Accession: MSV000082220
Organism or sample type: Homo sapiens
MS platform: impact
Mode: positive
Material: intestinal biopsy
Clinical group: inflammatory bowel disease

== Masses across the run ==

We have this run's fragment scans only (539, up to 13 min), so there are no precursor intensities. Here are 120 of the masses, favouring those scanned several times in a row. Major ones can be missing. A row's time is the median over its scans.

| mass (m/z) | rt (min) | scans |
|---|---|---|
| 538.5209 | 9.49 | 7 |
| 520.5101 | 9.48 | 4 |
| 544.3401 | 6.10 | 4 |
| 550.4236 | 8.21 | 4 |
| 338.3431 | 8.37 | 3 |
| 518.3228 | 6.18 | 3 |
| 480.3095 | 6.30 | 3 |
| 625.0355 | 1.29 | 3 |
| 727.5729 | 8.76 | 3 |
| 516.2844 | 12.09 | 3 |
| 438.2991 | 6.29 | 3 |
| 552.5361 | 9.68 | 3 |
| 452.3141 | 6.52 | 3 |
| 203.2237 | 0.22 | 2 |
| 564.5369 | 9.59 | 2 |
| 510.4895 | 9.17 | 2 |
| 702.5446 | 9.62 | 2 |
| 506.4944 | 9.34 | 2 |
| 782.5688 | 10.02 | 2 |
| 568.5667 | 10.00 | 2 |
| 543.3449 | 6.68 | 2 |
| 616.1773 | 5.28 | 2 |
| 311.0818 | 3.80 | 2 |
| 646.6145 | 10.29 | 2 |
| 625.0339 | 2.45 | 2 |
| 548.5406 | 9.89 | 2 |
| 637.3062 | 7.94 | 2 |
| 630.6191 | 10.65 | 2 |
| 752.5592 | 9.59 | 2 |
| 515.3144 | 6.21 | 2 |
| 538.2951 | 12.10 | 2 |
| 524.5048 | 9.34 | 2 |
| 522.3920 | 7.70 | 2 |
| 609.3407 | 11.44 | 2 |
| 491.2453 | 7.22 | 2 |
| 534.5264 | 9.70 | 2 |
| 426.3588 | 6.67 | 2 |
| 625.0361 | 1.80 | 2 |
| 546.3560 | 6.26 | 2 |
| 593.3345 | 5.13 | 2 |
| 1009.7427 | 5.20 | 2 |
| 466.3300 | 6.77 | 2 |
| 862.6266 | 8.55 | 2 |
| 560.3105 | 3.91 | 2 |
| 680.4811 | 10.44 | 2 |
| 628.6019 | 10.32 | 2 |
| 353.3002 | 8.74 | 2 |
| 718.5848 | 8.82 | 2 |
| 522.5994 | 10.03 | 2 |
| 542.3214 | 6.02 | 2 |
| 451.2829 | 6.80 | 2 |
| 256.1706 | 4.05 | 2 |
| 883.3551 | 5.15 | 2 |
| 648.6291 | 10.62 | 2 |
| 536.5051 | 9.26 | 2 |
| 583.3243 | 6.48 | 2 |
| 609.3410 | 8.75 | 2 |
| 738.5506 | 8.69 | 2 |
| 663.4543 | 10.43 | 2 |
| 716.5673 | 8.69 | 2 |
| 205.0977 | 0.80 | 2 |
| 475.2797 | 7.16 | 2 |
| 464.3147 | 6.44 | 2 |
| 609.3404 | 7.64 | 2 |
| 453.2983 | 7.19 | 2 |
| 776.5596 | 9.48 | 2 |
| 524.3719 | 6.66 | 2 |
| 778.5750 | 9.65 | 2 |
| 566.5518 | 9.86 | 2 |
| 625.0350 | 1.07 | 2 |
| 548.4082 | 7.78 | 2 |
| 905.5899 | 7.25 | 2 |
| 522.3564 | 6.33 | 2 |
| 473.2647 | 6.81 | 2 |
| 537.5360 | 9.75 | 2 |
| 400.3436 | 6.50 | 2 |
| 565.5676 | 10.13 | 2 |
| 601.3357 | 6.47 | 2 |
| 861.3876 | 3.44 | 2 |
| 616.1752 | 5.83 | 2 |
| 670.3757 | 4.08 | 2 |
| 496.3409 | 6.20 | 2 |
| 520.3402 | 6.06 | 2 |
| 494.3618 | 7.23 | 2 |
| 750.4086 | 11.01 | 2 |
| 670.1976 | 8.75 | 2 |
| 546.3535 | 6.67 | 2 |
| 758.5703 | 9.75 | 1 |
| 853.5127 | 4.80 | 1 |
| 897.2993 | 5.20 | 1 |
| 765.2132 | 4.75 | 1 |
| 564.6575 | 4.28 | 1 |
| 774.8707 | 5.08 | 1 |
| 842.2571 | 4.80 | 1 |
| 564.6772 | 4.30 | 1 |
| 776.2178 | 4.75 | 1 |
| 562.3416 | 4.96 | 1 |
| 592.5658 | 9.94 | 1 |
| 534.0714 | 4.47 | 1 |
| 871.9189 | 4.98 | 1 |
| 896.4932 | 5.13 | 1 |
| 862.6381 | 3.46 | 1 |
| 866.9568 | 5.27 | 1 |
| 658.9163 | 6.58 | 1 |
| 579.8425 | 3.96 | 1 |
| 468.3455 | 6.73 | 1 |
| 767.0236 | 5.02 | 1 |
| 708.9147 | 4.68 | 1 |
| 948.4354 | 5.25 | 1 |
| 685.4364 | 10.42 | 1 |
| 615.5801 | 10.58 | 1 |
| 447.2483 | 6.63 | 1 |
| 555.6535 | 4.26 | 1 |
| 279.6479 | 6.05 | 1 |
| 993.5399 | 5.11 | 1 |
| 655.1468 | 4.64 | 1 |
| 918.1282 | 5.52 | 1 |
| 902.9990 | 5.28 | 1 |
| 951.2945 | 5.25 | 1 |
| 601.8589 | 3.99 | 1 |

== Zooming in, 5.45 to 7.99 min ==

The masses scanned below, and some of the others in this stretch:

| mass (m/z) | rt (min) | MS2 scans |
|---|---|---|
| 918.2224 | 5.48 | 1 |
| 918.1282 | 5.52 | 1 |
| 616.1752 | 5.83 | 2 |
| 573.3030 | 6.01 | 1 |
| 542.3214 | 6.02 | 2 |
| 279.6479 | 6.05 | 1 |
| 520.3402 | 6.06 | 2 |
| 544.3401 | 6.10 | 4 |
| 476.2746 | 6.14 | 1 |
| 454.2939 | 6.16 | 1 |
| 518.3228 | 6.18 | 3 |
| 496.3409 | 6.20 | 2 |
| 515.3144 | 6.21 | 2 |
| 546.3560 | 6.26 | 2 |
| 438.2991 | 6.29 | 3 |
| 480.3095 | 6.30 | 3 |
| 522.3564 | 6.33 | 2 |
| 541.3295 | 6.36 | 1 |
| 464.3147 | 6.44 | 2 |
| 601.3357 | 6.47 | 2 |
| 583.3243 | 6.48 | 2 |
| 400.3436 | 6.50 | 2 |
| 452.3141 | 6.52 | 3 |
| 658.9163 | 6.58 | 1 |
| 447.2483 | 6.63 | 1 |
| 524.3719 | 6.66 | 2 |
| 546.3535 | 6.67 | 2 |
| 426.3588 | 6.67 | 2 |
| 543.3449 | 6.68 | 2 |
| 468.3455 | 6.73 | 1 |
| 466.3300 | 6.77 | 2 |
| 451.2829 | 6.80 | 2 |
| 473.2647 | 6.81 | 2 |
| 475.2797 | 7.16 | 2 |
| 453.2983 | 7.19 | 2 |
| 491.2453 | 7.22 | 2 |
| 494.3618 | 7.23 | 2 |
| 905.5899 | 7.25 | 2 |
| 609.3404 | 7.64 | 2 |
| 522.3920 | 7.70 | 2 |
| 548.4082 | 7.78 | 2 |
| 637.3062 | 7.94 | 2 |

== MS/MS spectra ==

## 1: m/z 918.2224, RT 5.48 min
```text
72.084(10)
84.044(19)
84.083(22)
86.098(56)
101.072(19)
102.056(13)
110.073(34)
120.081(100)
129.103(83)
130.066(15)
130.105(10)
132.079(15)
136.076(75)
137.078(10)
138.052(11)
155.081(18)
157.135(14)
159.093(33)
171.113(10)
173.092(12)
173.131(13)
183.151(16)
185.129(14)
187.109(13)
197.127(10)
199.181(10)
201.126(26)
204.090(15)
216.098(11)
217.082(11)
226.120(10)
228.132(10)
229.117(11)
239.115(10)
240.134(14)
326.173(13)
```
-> Low-mass fragments fit 173.092 C7H13N2O3+, 159.093 C10H11N2+, 157.135 C8H17N2O+, 130.066 C9H8N+, 102.056 C4H8NO2+, 101.072 C4H9N2O+, 86.098 C5H12N+, 84.044 C4H6NO+. Commonly read as 159.093 (tryptophan immonium), 130.066 (indole methylene), 86.098 (leucine or isoleucine immonium), though other structures fit.

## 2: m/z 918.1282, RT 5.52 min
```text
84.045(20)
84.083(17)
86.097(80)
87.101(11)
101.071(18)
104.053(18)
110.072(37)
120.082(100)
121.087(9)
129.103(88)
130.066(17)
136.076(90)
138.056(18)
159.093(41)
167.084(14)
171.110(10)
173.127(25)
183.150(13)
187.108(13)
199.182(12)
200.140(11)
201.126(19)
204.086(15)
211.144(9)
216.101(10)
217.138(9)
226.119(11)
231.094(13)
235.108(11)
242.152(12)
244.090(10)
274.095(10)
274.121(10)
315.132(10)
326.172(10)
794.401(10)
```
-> Low-mass fragments fit 159.093 C10H11N2+, 138.056 C7H8NO2+, 130.066 C9H8N+, 86.097 C5H12N+, 84.045 C4H6NO+. Commonly read as 159.093 (tryptophan immonium), 130.066 (indole methylene), 86.097 (leucine or isoleucine immonium), though other structures fit.

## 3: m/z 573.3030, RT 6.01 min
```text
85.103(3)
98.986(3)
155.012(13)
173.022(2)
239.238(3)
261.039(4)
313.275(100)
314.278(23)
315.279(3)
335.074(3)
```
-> Likely the lipid LPI 16:0 (C25H49O12P, [M+H]+).
Peak formulas, by exact mass: 313.275 C19H37O3+

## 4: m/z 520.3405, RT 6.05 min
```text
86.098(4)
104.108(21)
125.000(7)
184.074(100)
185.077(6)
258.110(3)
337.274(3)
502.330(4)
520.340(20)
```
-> Level 3: LPC 18:2 | C26H50NO7P | [M+H]+.
Peak formulas, by exact mass: 104.108 C5H14NO+; 125.000 C2H6O4P+; 184.074 C5H15NO4P+; 502.330 C26H49NO6P+ (loss of H2O); 520.340 C26H51NO7P+ (precursor)

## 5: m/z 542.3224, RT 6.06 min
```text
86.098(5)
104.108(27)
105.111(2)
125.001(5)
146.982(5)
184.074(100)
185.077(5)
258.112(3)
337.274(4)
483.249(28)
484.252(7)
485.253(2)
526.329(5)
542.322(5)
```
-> Appears at about the same time as scan 4, and together they fit one molecule, C26H50NO7P, as [M+H]+ there and [M+Na]+ here. That would make the ion C26H50NNaO7P+.
Peak formulas, by exact mass: 86.098 C5H12N+; 104.108 C5H14NO+; 146.982 C2H5NaO4P+; 483.249 C23H41NaO7P+ (loss of C3H9N); 542.322 C26H50NNaO7P+ (precursor)

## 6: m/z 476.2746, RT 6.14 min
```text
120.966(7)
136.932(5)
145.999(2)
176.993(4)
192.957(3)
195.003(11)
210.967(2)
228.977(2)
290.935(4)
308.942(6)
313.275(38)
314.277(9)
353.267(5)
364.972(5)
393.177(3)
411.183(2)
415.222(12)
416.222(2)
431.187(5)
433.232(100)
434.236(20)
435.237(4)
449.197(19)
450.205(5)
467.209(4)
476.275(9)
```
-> A weak lead: LPE 16:0, C21H44NO7P, [M+Na]+.
Peak formulas, by exact mass: 313.275 C19H37O3+; 353.267 C19H38NaO4+; 415.222 C19H37NaO6P+ (loss of C2H7NO); 433.232 C19H39NaO7P+ (loss of C2H5N); 476.275 C21H44NNaO7P+ (precursor)

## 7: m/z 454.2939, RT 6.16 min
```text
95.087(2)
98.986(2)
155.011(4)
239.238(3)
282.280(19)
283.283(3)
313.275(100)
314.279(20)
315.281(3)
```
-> Comes out with scan 6, and the two masses fit one molecule, C21H44NO7P, as [M+Na]+ there and [M+H]+ here. Fragments are those of a lysophosphatidylethanolamine. Mass fits LPE 16:0, C21H44NO7P, as [M+H]+.
Peak formulas, by exact mass: 155.011 C3H8O5P+; 282.280 C18H36NO+; 313.275 C19H37O3+

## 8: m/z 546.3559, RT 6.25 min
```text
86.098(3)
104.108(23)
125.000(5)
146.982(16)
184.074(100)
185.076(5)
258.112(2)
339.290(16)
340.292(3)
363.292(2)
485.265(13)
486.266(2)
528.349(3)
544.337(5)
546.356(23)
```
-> Likely the lipid LPC 20:3 (C28H52NO7P, [M+H]+).
Peak formulas, by exact mass: 104.108 C5H14NO+; 125.000 C2H6O4P+; 184.074 C5H15NO4P+; 339.290 C21H39O3+; 546.356 C28H53NO7P+ (precursor)

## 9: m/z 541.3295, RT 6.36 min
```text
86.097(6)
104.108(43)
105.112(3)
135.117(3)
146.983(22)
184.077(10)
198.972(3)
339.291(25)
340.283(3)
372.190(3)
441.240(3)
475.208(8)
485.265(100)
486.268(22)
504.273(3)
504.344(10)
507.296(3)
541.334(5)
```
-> Low-mass fragments fit 104.108 C5H14NO+, 86.097 C5H12N+. Commonly read as 104.108 (choline), though other structures fit.

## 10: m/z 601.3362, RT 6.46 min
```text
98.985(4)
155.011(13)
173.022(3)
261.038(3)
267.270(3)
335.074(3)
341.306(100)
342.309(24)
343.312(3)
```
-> Likely the lipid LPI 18:0 (C27H53O12P, [M+H]+).
Peak formulas, by exact mass: 155.011 C3H8O5P+; 341.306 C21H41O3+

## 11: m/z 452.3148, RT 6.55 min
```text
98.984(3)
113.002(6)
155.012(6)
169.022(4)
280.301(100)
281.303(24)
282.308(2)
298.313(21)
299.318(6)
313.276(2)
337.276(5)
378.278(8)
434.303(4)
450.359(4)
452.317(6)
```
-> A weak lead: LPE O-17:1, C22H46NO6P, [M+H]+.
Peak formulas, by exact mass: 155.012 C3H8O5P+; 280.301 C19H38N+; 298.313 C19H40NO+; 337.276 C21H37O3+; 378.278 C19H41NO4P+ (loss of C3H6O2); 452.317 C22H47NO6P+ (precursor)

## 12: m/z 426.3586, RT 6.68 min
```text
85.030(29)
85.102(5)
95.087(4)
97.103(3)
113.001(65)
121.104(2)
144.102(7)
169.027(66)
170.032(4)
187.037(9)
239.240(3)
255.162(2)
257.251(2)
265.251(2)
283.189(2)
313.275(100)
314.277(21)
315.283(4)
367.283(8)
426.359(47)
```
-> Ion formula C25H48NO4+; adduct and structure open. This scan alone may not settle the call.

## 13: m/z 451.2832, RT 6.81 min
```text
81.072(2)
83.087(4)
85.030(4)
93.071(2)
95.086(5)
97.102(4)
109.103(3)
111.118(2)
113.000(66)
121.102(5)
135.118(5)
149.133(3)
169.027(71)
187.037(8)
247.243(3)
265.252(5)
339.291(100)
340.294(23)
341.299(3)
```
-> [M+H]+ of C22H43O7P; a weak lead is CCCCCCCCC=CCCCCCCCC(=O)OCC(O)COP(=O)(O)OC or something close to it. Likely class: Glycerophospholipids.
Peak formulas, by exact mass: 95.086 C7H11+; 97.102 C7H13+; 113.000 CH6O4P+; 121.102 C9H13+; 135.118 C10H15+; 169.027 C4H10O5P+; 187.037 C4H12O6P+; 339.291 C21H39O3+

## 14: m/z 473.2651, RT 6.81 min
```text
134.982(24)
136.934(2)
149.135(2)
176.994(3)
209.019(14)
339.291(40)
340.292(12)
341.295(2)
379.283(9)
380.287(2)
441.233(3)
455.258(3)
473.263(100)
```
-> Comes out with scan 13, and the two masses fit one molecule, C22H43O7P, as [M+H]+ there and [M+Na]+ here. [M+Na]+ of C22H43O7P; a weak lead is CCCCCCCCC=CCCCCCCCC(=O)OCC(O)COP(=O)(O)OC or something close to it.
Peak formulas, by exact mass: 134.982 CH5NaO4P+; 176.994 C3H7NaO5P+; 209.019 C4H11NaO6P+; 379.283 C21H40NaO4+ (loss of CH3O3P); 455.258 C22H41NaO6P+ (loss of H2O); 473.263 C22H43NaO7P+ (precursor)

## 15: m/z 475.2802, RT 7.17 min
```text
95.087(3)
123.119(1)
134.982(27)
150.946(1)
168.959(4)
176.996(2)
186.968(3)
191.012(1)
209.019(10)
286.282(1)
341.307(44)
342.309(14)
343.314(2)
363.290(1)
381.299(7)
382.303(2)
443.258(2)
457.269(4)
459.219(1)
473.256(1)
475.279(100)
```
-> [M+Na]+ of C22H45O7P; a weak lead is CCCCCCCCCCCCCCCCCC(=O)OCC(O)COP(=O)(O)OC or something close to it. Likely class: Glycerophospholipids.
Peak formulas, by exact mass: 95.087 C7H11+; 134.982 CH5NaO4P+; 209.019 C4H11NaO6P+; 341.307 C21H41O3+; 381.299 C21H42NaO4+ (loss of CH3O3P); 443.258 C21H41NaO6P+ (loss of CH4O); 457.269 C22H43NaO6P+ (loss of H2O); 475.279 C22H45NaO7P+ (precursor)

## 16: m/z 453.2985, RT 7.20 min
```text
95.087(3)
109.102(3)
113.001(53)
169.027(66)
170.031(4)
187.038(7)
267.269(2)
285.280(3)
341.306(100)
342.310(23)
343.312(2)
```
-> Appears at about the same time as scan 15, and together they fit one molecule, C22H45O7P, as [M+Na]+ there and [M+H]+ here. [M+H]+ of C22H45O7P; a weak lead is CCCCCCCCCCCCCCCCCC(=O)OCC(O)COP(=O)(O)OC or something close to it. Likely class: Glycerophospholipids.
Peak formulas, by exact mass: 113.001 CH6O4P+; 169.027 C4H10O5P+; 187.038 C4H12O6P+; 341.306 C21H41O3+

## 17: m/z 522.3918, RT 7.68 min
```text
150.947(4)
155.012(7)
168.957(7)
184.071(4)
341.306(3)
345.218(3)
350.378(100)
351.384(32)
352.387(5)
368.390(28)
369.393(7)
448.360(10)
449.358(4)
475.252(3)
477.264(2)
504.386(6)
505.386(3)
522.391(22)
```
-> Likely the lipid LPE O-22:1 (C27H56NO6P, [M+H]+). This scan alone may not settle the call.
Peak formulas, by exact mass: 350.378 C24H48N+; 368.390 C24H50NO+; 448.360 C24H51NO4P+ (loss of C3H6O2); 504.386 C27H55NO5P+ (loss of H2O); 522.391 C27H57NO6P+ (precursor)

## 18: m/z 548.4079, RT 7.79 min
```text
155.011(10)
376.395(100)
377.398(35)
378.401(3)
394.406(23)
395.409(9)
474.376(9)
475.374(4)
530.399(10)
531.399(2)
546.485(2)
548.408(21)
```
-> Likely the lipid LPE O-24:2 (C29H58NO6P, [M+H]+).
Peak formulas, by exact mass: 155.011 C3H8O5P+; 376.395 C26H50N+; 394.406 C26H52NO+; 474.376 C26H53NO4P+ (loss of C3H6O2); 530.399 C29H57NO5P+ (loss of H2O); 548.408 C29H59NO6P+ (precursor)

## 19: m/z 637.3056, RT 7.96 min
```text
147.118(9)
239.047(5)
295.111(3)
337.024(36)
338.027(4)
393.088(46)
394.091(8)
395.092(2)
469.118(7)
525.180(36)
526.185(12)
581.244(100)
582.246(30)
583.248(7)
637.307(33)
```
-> Tentative composition C33H51O8P2+.
Candidates for C33H50O8P2 [M+H]+, with the chance of each: CC(C)(C)c1ccc(OP2(=O)OCC3(CO2)COP(=O)(Oc2ccc(C(C)(C)C)cc2C(C)(C)C)OC3)c(C(C)(C)C)c1, p=0.47; none of these, p=0.53
Peak formulas, by exact mass: 147.118 C11H15+; 239.047 C11H12O4P+; 337.024 C11H15O8P2+; 393.088 C15H23O8P2+; 469.118 C21H27O8P2+; 525.180 C25H35O8P2+; 581.244 C29H43O8P2+ (loss of C4H8); 637.307 C33H51O8P2+ (precursor)

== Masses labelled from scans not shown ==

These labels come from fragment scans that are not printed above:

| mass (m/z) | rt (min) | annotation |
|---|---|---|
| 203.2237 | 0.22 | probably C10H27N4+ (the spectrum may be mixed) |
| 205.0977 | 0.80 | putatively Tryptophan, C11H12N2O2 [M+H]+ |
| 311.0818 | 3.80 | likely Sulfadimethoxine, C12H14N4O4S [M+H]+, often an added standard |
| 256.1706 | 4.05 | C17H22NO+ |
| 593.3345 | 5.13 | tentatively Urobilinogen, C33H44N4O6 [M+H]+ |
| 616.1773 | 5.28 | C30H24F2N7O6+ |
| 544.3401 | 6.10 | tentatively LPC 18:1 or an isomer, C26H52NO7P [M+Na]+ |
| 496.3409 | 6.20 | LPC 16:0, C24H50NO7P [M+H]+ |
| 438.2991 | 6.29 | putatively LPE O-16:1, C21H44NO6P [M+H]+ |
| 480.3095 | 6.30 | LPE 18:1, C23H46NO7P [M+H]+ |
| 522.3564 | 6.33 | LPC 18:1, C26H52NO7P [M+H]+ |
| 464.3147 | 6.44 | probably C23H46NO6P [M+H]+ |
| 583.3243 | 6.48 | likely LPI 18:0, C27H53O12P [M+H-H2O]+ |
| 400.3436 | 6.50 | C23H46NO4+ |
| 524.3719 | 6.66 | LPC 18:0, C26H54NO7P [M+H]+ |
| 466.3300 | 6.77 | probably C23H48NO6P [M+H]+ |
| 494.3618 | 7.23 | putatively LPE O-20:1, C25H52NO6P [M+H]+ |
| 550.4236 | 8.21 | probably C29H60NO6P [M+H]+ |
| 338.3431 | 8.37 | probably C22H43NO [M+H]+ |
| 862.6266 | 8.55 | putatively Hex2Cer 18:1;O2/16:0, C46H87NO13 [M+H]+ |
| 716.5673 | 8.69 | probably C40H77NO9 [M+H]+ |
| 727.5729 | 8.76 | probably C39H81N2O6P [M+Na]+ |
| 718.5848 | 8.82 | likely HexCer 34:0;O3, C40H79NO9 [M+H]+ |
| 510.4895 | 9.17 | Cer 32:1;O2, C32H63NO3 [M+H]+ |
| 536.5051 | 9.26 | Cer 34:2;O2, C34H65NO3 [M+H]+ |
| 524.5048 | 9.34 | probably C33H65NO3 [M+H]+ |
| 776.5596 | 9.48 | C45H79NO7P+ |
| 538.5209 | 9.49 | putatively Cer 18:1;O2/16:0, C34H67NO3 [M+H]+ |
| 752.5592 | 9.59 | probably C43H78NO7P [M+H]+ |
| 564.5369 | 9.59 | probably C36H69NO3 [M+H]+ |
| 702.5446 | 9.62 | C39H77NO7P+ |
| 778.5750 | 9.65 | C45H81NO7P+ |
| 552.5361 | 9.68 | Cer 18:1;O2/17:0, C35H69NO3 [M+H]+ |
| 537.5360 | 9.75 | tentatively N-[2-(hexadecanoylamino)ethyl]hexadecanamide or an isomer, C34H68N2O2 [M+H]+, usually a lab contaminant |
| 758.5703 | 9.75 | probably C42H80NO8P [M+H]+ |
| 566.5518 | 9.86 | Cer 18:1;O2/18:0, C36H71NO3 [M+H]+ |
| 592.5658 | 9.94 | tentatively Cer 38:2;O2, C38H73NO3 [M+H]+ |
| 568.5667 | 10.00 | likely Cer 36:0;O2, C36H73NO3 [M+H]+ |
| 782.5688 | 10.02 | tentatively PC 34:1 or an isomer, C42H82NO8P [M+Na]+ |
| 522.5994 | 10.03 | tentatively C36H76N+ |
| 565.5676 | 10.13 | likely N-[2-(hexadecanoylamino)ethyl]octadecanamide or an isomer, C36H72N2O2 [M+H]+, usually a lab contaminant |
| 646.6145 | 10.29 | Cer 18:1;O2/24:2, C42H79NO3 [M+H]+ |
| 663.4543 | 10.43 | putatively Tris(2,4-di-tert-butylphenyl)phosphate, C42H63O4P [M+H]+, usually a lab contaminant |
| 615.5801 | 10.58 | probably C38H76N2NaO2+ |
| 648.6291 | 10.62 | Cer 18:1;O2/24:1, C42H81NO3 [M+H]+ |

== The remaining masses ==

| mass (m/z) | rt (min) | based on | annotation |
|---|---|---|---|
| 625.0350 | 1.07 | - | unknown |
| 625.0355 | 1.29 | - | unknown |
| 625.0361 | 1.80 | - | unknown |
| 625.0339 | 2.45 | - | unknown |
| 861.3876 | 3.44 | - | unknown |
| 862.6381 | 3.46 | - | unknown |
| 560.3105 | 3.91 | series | probably an ethoxylated polymer, in a series 44.026 Da apart in neutral mass |
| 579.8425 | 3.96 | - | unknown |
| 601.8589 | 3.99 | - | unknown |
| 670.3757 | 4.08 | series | probably an ethoxylated polymer, in a series 44.026 Da apart in neutral mass |
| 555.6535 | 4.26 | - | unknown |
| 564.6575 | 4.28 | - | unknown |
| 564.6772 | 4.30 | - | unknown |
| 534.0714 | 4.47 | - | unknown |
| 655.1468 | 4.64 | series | probably an ethoxylated polymer, in a series 44.026 Da apart in neutral mass |
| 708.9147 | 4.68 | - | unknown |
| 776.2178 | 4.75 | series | probably an ethoxylated polymer, in a series 44.026 Da apart in neutral mass |
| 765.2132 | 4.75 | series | probably an ethoxylated polymer, in a series 44.026 Da apart in neutral mass |
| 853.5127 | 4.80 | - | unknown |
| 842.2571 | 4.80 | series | probably an ethoxylated polymer, in a series 44.026 Da apart in neutral mass |
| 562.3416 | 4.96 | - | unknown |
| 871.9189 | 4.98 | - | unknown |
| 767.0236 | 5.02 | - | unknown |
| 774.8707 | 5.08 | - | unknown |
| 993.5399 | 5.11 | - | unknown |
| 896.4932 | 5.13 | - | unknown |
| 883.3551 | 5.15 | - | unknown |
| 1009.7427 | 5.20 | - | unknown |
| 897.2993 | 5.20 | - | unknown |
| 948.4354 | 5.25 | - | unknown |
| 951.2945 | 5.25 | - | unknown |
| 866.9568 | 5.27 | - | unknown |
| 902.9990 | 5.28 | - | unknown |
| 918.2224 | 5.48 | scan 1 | unknown |
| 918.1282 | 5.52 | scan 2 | unknown |
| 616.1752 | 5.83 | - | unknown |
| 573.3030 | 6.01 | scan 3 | likely LPI 16:0, C25H49O12P [M+H]+ |
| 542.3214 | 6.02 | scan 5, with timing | probably [M+Na]+ of the molecule that gives 520.3402 (LPC 18:2) |
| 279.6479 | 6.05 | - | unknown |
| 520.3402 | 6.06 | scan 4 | LPC 18:2, C26H50NO7P [M+H]+ |
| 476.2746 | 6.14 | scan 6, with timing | probably [M+Na]+ of the molecule that gives 454.2939 (LPE 16:0) |
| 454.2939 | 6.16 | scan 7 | LPE 16:0, C21H44NO7P [M+H]+ |
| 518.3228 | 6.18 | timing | probably [M+Na]+ of the molecule that gives 496.3409 (LPC 16:0) |
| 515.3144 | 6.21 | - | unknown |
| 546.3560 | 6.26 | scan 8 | likely LPC 20:3, C28H52NO7P [M+H]+ |
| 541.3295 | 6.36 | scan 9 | unknown |
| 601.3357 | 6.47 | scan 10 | likely LPI 18:0, C27H53O12P [M+H]+ |
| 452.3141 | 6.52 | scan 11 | tentatively LPE O-17:1, C22H46NO6P [M+H]+ |
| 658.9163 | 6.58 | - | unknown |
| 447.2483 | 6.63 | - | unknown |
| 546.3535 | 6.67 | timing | probably [M+Na]+ of the molecule that gives 524.3719 (LPC 18:0) |
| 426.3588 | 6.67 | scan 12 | probably C25H48NO4+ |
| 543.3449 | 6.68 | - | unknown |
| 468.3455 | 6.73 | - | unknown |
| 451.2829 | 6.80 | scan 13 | tentatively CCCCCCCCC=CCCCCCCCC(=O)OCC(O)COP(=O)(O)OC or an isomer, C22H43O7P [M+H]+ |
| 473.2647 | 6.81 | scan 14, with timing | probably [M+Na]+ of the molecule that gives 451.2829 (tentatively CCCCCCCCC=CCCCCCCCC(=O)OCC(O)COP(=O)(O)OC or an isomer) |
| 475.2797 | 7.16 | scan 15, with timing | probably [M+Na]+ of the molecule that gives 453.2983 (tentatively CCCCCCCCCCCCCCCCCC(=O)OCC(O)COP(=O)(O)OC or an isomer) |
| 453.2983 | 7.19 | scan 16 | tentatively CCCCCCCCCCCCCCCCCC(=O)OCC(O)COP(=O)(O)OC or an isomer, C22H45O7P [M+H]+ |
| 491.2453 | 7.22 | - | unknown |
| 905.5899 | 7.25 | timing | probably [2M+H]+ of the molecule that gives 453.2983 (tentatively CCCCCCCCCCCCCCCCCC(=O)OCC(O)COP(=O)(O)OC or an isomer) |
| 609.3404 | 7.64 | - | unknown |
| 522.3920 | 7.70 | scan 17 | likely LPE O-22:1, C27H56NO6P [M+H]+ |
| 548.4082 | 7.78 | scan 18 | likely LPE O-24:2, C29H58NO6P [M+H]+ |
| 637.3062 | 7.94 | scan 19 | tentatively C33H51O8P2+ |
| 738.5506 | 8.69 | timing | probably [M+Na]+ of the molecule that gives 716.5673 (C40H77NO9) |
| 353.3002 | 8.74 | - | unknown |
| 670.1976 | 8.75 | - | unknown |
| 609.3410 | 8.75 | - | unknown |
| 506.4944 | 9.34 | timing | probably [M+H-H2O]+ of the molecule that gives 524.5048 (C33H65NO3) |
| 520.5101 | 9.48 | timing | probably [M+H-H2O]+ of the molecule that gives 538.5209 (putatively Cer 18:1;O2/16:0) |
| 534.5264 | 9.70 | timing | probably [M+H-H2O]+ of the molecule that gives 552.5361 (Cer 18:1;O2/17:0) |
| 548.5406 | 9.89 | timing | probably [M+H-H2O]+ of the molecule that gives 566.5518 (Cer 18:1;O2/18:0) |
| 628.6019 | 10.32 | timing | probably [M+H-H2O]+ of the molecule that gives 646.6145 (Cer 18:1;O2/24:2) |
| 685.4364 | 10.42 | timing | probably [M+Na]+ of the molecule that gives 663.4543 (putatively Tris(2,4-di-tert-butylphenyl)phosphate), usually a lab contaminant |
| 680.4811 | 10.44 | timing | probably [M+NH4]+ of the molecule that gives 663.4543 (putatively Tris(2,4-di-tert-butylphenyl)phosphate), usually a lab contaminant |
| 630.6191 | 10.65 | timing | probably [M+H-H2O]+ of the molecule that gives 648.6291 (Cer 18:1;O2/24:1) |
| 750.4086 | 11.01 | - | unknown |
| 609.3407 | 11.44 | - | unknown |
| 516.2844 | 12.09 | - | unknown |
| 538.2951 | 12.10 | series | probably an ethoxylated polymer, in a series 44.026 Da apart in neutral mass |

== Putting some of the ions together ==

- At 6.06 min, 2 masses probably come from one molecule, LPC 18:2 (C26H50NO7P): 520.3402 [M+H]+ and 542.3214 [M+Na]+.
- At 6.16 min, 2 masses probably come from one molecule, LPE 16:0 (C21H44NO7P): 454.2939 [M+H]+ and 476.2746 [M+Na]+.
- At 6.20 min, 2 masses probably come from one molecule, LPC 16:0 (C24H50NO7P): 496.3409 [M+H]+ and 518.3228 [M+Na]+.
- At 6.66 min, 2 masses probably come from one molecule, LPC 18:0 (C26H54NO7P): 524.3719 [M+H]+ and 546.3535 [M+Na]+.
- At 6.80 min, 2 masses probably come from one molecule, tentatively CCCCCCCCC=CCCCCCCCC(=O)OCC(O)COP(=O)(O)OC or an isomer (C22H43O7P): 451.2829 [M+H]+ and 473.2647 [M+Na]+.
- At 7.19 min, 3 masses probably come from one molecule, tentatively CCCCCCCCCCCCCCCCCC(=O)OCC(O)COP(=O)(O)OC or an isomer (C22H45O7P): 453.2983 [M+H]+, 475.2797 [M+Na]+ and 905.5899 [2M+H]+.
- At 8.69 min, 2 masses probably come from one molecule, C40H77NO9: 716.5673 [M+H]+ and 738.5506 [M+Na]+.
- At 9.34 min, 2 masses probably come from one molecule, C33H65NO3: 524.5048 [M+H]+ and 506.4944 [M+H-H2O]+.
- At 9.49 min, 2 masses probably come from one molecule, putatively Cer 18:1;O2/16:0 (C34H67NO3): 538.5209 [M+H]+ and 520.5101 [M+H-H2O]+.
- At 9.68 min, 2 masses probably come from one molecule, Cer 18:1;O2/17:0 (C35H69NO3): 552.5361 [M+H]+ and 534.5264 [M+H-H2O]+.
- At 9.86 min, 2 masses probably come from one molecule, Cer 18:1;O2/18:0 (C36H71NO3): 566.5518 [M+H]+ and 548.5406 [M+H-H2O]+.
- At 10.29 min, 2 masses probably come from one molecule, Cer 18:1;O2/24:2 (C42H79NO3): 646.6145 [M+H]+ and 628.6019 [M+H-H2O]+.
- At 10.43 min, 3 masses probably come from one molecule, putatively Tris(2,4-di-tert-butylphenyl)phosphate (C42H63O4P), usually a lab contaminant: 663.4543 [M+H]+, 685.4364 [M+Na]+ and 680.4811 [M+NH4]+.
- At 10.62 min, 2 masses probably come from one molecule, Cer 18:1;O2/24:1 (C42H81NO3): 648.6291 [M+H]+ and 630.6191 [M+H-H2O]+.